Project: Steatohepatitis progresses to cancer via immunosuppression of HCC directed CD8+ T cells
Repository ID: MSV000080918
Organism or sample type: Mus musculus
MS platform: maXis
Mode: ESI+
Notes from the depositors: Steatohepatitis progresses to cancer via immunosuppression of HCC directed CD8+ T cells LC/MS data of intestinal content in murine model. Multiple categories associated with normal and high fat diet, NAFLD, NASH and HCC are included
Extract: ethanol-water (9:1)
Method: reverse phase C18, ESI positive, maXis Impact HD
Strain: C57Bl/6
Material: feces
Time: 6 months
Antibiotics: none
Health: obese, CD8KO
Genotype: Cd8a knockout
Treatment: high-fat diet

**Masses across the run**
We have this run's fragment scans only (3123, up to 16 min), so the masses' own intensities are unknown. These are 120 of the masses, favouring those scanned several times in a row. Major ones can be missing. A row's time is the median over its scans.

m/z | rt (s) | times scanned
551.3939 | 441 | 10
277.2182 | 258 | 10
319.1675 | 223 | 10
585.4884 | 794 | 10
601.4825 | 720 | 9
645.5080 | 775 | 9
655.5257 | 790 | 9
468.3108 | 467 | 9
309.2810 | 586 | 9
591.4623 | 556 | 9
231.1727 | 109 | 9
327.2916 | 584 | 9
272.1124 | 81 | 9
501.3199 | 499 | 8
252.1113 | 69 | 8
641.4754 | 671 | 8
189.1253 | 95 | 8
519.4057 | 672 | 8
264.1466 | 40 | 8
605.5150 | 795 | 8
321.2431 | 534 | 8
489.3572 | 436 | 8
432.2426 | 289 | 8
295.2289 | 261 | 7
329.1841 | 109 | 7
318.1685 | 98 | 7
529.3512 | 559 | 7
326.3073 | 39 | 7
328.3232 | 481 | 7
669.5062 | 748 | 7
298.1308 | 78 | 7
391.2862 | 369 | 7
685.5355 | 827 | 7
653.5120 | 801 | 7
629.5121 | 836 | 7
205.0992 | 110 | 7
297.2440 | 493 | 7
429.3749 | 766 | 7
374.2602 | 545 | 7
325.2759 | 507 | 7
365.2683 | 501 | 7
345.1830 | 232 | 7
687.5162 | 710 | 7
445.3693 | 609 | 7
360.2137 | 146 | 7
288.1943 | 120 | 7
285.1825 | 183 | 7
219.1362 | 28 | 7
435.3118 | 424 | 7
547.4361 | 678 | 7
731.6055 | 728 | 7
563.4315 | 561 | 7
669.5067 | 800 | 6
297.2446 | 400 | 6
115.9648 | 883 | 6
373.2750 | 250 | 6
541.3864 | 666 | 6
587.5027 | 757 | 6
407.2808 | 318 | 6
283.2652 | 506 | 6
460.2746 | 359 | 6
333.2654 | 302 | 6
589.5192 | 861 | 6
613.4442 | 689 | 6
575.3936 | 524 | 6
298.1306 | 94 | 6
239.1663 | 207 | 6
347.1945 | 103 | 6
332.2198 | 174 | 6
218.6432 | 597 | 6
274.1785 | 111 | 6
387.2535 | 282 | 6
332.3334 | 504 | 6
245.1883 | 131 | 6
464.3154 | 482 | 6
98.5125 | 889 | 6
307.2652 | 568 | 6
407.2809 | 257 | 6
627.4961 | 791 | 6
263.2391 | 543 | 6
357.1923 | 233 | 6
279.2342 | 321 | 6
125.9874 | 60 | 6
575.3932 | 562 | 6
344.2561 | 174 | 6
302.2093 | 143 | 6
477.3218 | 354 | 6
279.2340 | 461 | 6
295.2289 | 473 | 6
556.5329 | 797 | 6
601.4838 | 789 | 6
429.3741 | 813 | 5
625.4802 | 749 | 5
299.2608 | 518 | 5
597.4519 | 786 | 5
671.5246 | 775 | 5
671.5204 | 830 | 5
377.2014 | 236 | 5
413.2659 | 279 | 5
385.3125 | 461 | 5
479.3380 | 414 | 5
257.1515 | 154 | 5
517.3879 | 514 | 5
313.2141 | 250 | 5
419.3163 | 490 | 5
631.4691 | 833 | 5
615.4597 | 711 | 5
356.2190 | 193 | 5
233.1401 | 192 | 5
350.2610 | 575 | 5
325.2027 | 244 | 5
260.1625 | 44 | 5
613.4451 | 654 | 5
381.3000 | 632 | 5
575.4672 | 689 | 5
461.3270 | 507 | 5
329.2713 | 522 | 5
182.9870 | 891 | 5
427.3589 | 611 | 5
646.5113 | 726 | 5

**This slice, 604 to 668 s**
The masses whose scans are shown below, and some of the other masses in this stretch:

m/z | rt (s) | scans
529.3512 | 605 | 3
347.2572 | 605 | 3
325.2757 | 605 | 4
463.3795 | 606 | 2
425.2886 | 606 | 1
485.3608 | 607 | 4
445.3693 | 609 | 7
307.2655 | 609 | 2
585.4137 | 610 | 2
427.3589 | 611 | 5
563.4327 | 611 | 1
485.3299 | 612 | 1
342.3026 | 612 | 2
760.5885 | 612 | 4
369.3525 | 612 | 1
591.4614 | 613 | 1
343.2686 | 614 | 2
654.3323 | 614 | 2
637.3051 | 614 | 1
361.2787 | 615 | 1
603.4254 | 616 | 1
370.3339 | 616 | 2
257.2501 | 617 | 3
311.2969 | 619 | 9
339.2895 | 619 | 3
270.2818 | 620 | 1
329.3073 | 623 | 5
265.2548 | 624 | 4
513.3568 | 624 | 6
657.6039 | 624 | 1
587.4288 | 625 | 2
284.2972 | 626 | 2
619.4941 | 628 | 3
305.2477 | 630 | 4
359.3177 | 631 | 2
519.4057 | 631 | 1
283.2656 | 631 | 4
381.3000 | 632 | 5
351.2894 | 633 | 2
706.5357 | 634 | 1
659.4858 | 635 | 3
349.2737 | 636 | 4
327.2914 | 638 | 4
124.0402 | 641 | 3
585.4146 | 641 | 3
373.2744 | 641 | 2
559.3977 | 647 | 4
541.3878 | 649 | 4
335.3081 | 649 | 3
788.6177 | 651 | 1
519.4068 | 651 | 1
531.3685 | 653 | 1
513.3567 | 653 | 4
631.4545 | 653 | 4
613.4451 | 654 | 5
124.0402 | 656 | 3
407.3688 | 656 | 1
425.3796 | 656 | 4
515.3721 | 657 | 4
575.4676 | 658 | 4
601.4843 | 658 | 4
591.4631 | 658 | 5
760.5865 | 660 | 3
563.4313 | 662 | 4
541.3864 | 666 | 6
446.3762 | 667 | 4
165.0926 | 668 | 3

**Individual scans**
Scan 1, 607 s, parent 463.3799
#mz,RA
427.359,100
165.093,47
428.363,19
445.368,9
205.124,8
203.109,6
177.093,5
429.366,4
[M+H]+ of C29H50O4; a weak lead is Cc1c(C)c2c(c(C)c1O)CCC(C)(CCCC(C)CCCC(C)(O)CCCC(C)(C)O)O2 or something close to it. Confidence 0.51. Likely class: Prenol lipids.
Peaks: m/z 445.368 C29H49O3+ (loss of H2O); m/z 427.359 C29H47O2+ (loss of 2 H2O); m/z 205.124 C13H17O2+; m/z 203.109 C13H15O2+; m/z 177.093 C11H13O2+; m/z 165.093 C10H13O2+
Structure candidates for C29H50O4 [M+H]+, most likely first: 0.37 Cc1c(C)c2c(c(C)c1O)CCC(C)(CCCC(C)CCCC(C)(O)CCCC(C)(C)O)O2; 0.10 CC1=C(C)C(=O)C(CCC(C)(O)CCCC(C)CCCC(C)CCCC(C)(C)O)=C(C)C1=O; 0.09 Cc1c(C)c2c(c(C)c1O)CCC(C)(CCCC(C)CC(O)CC(C)CCCC(C)(C)O)O2; 0.04 Cc1c(C)c2c(c(C)c1O)CC(O)C(C)(CCCC(C)CCCC(C)CCCC(C)CO)O2 (in silico); 0.40 other

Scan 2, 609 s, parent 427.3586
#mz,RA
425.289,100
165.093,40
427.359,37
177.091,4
Best ion formula, uncertain: C29H47O2+.

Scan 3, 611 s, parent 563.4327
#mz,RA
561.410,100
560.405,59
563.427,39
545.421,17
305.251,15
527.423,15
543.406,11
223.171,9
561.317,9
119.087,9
Best ion formula, uncertain: C34H59O6+.

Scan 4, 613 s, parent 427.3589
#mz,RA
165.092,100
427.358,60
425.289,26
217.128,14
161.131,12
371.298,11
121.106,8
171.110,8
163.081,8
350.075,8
Best ion formula, uncertain: C29H47O2+. Confidence 0.80.
Peaks: m/z 427.358 C29H47O2+ precursor; m/z 371.298 C25H39O2+ (loss of C4H8); m/z 165.092 C10H13O2+
Structure candidates for C29H46O2 [M+H]+, most likely first: 0.15 CC(C)=CCCC(C)=CCCC(C)CCCC1(C)CCc2c(C)c(O)c(C)c(C)c2O1; 0.05 CC(C)=CCCC(C)=CCCC(C)=CCCC(C)CCc1c(C)c(O)c(C)c(C)c1O; 0.80 other

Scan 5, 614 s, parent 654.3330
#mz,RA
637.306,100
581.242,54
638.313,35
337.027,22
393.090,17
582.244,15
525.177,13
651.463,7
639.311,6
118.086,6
Best ion formula, uncertain: C33H54NO8P2+. The call may need more than this one scan. Confidence 0.53.
Peaks: m/z 637.306 C33H51O8P2+ (loss of NH3); m/z 581.242 C29H43O8P2+ (loss of C4H11N); m/z 393.090 C15H23O8P2+
Structure candidates for C33H50O8P2 [M+NH4]+, most likely first: 0.25 CC(C)(C)c1ccc(OP2(=O)OCC3(CO2)COP(=O)(Oc2ccc(C(C)(C)C)cc2C(C)(C)C)OC3)c(C(C)(C)C)c1; 0.75 other

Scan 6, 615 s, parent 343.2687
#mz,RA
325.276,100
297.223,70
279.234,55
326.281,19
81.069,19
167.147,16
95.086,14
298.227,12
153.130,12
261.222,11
Low-mass fragments fit 153.130 C10H17O+.

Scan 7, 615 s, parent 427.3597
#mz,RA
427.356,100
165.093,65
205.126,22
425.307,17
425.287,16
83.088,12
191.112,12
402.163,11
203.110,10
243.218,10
Best ion formula, uncertain: C29H47O2+.

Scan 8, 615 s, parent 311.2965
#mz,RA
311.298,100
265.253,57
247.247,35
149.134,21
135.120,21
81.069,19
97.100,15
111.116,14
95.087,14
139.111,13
Ion C20H39O2+, likely [M+H]+ of C20H38O2; structure open.

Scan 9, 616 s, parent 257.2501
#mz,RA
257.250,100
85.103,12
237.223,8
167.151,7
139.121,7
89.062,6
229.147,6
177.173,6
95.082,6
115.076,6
Composition C16H33O2+; not identified further. A better scan would help confirm this.

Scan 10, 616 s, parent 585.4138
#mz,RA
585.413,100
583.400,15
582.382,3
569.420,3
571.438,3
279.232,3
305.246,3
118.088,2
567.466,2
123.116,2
Low-mass fragments fit 118.088 C5H12NO2+. Formula candidates: C31H57N2O8+, score 0.14.

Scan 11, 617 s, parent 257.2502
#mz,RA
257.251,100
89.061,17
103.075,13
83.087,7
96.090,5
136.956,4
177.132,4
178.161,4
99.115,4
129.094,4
Best ion formula, uncertain: C16H33O2+.

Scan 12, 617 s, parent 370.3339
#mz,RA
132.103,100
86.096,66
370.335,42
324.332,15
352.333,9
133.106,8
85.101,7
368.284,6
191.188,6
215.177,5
Composition C22H44NO3+; not identified further. A better scan would help confirm this. Confidence 0.91.
Peaks: m/z 370.335 C22H44NO3+ precursor; m/z 132.103 C6H14NO2+; m/z 86.096 C5H12N+; m/z 85.101 C6H13+

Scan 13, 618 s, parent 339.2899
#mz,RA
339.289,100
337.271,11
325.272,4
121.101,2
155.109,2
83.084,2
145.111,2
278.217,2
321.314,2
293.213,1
Composition C21H39O3+; not identified further. A better scan would help confirm this.

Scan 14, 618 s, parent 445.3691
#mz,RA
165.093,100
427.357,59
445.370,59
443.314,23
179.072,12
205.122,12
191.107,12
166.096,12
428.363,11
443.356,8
Appears at about the same time as scan 1, and together they fit one molecule, C29H50O4, as [M+H]+ there and [M+H-H2O]+ here. So this ion is probably C29H49O3+.
Peaks: m/z 445.370 C29H49O3+ precursor; m/z 427.357 C29H47O2+ (loss of H2O); m/z 205.122 C13H17O2+; m/z 191.107 C12H15O2+; m/z 179.072 C10H11O3+; m/z 165.093 C10H13O2+
Structure candidates for C29H48O3 [M+H]+, most likely first: 0.04 Cc1c(C)c2c(c(C)c1O)CC(=O)C(C)(CCCC(C)CCCC(C)CCCC(C)C)O2; 0.03 Cc1c(C)c2c(c(C)c1O)CCC(C)(CCCC(C)CCCC(C)CCCC(C)C=O)O2 (in silico); 0.03 Cc1c(C)c2c(c(C)c1O)CCC(C)(CCCC(C)CCCC(C)CCCC1(C)CO1)O2 (in silico); 0.90 other

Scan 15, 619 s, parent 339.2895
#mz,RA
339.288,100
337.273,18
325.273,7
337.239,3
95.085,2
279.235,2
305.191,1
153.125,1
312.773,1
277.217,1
Best ion formula, uncertain: C21H39O3+. A better scan would help confirm this.

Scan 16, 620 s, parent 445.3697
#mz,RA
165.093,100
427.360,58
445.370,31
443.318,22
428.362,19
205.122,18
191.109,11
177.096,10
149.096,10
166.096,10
This mass peaks at the same time as that of scan 1, and together they fit one molecule, C29H50O4, as [M+H]+ there and [M+H-H2O]+ here. So this ion is probably C29H49O3+.
Peaks: m/z 445.370 C29H49O3+ precursor; m/z 427.360 C29H47O2+ (loss of H2O); m/z 205.122 C13H17O2+; m/z 191.109 C12H15O2+; m/z 165.093 C10H13O2+; m/z 149.096 C10H13O+
Structure candidates for C29H48O3 [M+H]+, most likely first: 0.04 Cc1c(C)c2c(c(C)c1O)CC(=O)C(C)(CCCC(C)CCCC(C)CCCC(C)C)O2; 0.03 Cc1c(C)c2c(c(C)c1O)CCC(C)(CCCC(C)CCCC(C)CCCC(C)C=O)O2 (in silico); 0.03 Cc1c(C)c2c(c(C)c1O)CCC(C)(CCCC(C)CCCC(C)CCCC1(C)CO1)O2 (in silico); 0.90 other

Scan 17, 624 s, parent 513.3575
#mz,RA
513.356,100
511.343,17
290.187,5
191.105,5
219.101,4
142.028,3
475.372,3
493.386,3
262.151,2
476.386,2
Best ion formula, uncertain: C30H50NaO5+.

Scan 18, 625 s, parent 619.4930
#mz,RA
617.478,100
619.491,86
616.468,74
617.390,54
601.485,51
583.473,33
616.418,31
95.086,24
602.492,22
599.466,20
Best ion formula, uncertain: C38H67O6+. A better scan would help confirm this.

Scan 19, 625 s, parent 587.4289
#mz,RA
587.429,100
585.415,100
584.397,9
Ion C34H60NaO6+, likely [M+Na]+ of C34H60O6; structure open.

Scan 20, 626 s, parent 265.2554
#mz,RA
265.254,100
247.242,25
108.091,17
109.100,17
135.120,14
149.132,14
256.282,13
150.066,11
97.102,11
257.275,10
Best ion formula, uncertain: C18H33O+.

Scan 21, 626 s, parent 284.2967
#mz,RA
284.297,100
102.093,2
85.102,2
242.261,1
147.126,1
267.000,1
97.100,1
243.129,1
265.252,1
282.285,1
Best ion formula, uncertain: C18H38NO+.

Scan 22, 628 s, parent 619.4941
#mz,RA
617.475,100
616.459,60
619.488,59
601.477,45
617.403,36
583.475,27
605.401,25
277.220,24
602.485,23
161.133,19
Neutral losses: 2 H2O to 583.475.

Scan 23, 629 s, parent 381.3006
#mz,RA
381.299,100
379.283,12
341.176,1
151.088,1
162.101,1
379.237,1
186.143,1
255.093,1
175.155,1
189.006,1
Best ion formula, uncertain: C21H42NaO4+. A better scan would help confirm this.

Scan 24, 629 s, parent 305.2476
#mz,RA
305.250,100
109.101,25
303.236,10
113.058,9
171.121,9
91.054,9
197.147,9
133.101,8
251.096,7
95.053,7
Composition C18H34NaO2+; not identified further. This ion alone may not settle the call.

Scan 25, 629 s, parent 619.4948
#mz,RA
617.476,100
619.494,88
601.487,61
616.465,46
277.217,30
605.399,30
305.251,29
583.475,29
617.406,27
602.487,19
Best ion formula, uncertain: C38H67O6+. Confidence 0.84.
Peaks: m/z 619.494 C38H67O6+ precursor; m/z 601.487 C38H65O5+ (loss of H2O); m/z 583.475 C38H63O4+ (loss of 2 H2O); m/z 305.251 C20H33O2+; m/z 277.217 C18H29O2+

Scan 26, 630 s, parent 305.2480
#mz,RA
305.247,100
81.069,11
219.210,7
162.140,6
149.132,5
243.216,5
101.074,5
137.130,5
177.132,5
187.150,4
Composition C18H34NaO2+; not identified further. This ion alone may not settle the call. Confidence 0.97.

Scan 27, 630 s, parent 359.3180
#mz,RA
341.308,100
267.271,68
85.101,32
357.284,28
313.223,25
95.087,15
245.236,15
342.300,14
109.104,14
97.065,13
Ion C21H43O4+, likely [M+H]+ of C21H42O4; structure open. Confidence 0.75. Likely class: Glycerolipids.
Peaks: m/z 341.308 C21H41O3+ (loss of H2O); m/z 267.271 C18H35O+ (loss of C3H8O3); m/z 97.065 C6H9O+; m/z 95.087 C7H11+; m/z 85.101 C6H13+

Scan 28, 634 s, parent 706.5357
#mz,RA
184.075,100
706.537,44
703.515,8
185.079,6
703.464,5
Ion C38H77NO8P+, likely [M+H]+ of C38H76NO8P; structure open. Confidence 0.98. Likely class: Glycerophospholipids.

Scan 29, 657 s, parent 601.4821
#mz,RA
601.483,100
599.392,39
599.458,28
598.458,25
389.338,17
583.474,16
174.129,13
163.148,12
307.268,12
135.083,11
Best ion formula, uncertain: C38H65O5+. This ion alone may not settle the call.

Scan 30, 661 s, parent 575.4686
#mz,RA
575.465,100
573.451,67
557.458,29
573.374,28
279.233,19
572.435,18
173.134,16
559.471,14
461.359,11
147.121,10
Best ion formula, uncertain: C36H63O5+.

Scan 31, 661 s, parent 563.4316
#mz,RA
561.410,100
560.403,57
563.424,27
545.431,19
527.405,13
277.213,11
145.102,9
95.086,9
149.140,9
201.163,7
Low-mass fragments fit 149.140 C5H17N4O+.

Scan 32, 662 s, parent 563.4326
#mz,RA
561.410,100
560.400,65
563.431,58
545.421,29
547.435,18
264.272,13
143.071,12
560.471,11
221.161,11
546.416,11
Best ion formula, uncertain: C34H59O6+.

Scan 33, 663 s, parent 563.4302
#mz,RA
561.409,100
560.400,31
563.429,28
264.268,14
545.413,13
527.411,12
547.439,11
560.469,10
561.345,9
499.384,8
Neutral losses: 2 H2O to 527.411.

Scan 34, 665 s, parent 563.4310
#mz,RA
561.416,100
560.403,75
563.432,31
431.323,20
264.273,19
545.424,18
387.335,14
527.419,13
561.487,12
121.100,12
Neutral losses: H2O to 545.424.

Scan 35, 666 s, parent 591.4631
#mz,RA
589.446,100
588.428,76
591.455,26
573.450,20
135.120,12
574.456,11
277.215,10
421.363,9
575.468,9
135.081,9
Best ion formula, uncertain: C36H63O6+.

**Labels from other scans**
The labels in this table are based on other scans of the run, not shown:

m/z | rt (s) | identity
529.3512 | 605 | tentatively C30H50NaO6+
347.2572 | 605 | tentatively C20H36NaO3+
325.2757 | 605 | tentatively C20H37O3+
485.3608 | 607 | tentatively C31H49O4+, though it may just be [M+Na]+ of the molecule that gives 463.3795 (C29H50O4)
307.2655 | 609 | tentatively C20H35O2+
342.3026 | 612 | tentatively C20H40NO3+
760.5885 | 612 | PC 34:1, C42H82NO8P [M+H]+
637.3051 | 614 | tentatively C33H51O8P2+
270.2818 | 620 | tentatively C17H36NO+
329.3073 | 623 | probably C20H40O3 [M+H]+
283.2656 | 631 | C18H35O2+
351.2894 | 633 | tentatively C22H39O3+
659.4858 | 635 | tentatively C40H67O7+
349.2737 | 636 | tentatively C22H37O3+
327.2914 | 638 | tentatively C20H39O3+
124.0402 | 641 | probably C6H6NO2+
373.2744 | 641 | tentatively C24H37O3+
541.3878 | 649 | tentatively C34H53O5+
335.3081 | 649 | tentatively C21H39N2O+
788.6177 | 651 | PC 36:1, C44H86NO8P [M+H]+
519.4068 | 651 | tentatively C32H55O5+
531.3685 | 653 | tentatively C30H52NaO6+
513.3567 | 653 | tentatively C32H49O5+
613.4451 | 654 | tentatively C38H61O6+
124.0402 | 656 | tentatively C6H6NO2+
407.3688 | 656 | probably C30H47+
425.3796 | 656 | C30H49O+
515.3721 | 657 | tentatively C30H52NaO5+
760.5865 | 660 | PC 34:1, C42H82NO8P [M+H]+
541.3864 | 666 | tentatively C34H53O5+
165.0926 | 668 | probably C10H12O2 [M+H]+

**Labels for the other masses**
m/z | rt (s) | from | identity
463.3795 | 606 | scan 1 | tentatively Cc1c(C)c2c(c(C)c1O)CCC(C)(CCCC(C)CCCC(C)(O)CCCC(C)(C)O)O2 or an isomer, C29H50O4 [M+H]+
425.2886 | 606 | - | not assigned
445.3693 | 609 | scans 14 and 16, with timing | probably [M+H-H2O]+ of the molecule that gives 463.3795 (C29H50O4)
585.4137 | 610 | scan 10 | not assigned
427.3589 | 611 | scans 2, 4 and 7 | tentatively C29H47O2+
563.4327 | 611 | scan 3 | tentatively C34H59O6+
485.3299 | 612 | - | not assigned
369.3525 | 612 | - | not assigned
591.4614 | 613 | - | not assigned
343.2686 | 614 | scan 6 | not assigned
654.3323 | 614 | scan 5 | tentatively C33H54NO8P2+
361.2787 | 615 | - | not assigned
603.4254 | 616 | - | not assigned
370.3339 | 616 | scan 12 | probably C22H44NO3+
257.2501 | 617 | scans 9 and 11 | probably C16H33O2+
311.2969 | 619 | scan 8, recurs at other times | probably C20H38O2 [M+H]+ (perhaps background, or a peak's tail)
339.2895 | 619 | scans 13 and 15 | probably C21H39O3+
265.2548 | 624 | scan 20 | tentatively C18H33O+
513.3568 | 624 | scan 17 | tentatively C30H50NaO5+
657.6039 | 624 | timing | probably [2M+H]+ of the molecule that gives 329.3073 (C20H40O3)
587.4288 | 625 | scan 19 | probably C34H60O6 [M+Na]+
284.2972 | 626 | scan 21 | tentatively C18H38NO+
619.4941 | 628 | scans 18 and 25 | tentatively C38H67O6+
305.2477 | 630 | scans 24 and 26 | probably C18H34NaO2+
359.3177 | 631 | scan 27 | probably C21H42O4 [M+H]+
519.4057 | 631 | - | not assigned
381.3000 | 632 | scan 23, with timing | probably [M+Na]+ of the molecule that gives 359.3177 (C21H42O4)
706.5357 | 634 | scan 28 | probably C38H76NO8P [M+H]+
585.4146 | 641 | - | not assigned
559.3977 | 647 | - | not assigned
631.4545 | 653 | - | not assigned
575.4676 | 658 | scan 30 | tentatively C36H63O5+
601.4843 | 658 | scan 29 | tentatively C38H65O5+
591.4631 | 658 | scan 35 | tentatively C36H63O6+
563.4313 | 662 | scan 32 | tentatively C34H59O6+
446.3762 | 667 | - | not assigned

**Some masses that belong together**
- At 606 s, 2 masses probably come from one molecule, tentatively Cc1c(C)c2c(c(C)c1O)CCC(C)(CCCC(C)CCCC(C)(O)CCCC(C)(C)O)O2 or an isomer (C29H50O4): 463.3795 [M+H]+ and 445.3693 [M+H-H2O]+.
- At 623 s, 2 masses probably come from one molecule, C20H40O3: 329.3073 [M+H]+ and 657.6039 [2M+H]+.
- At 631 s, 2 masses probably come from one molecule, C21H42O4: 359.3177 [M+H]+ and 381.3000 [M+Na]+.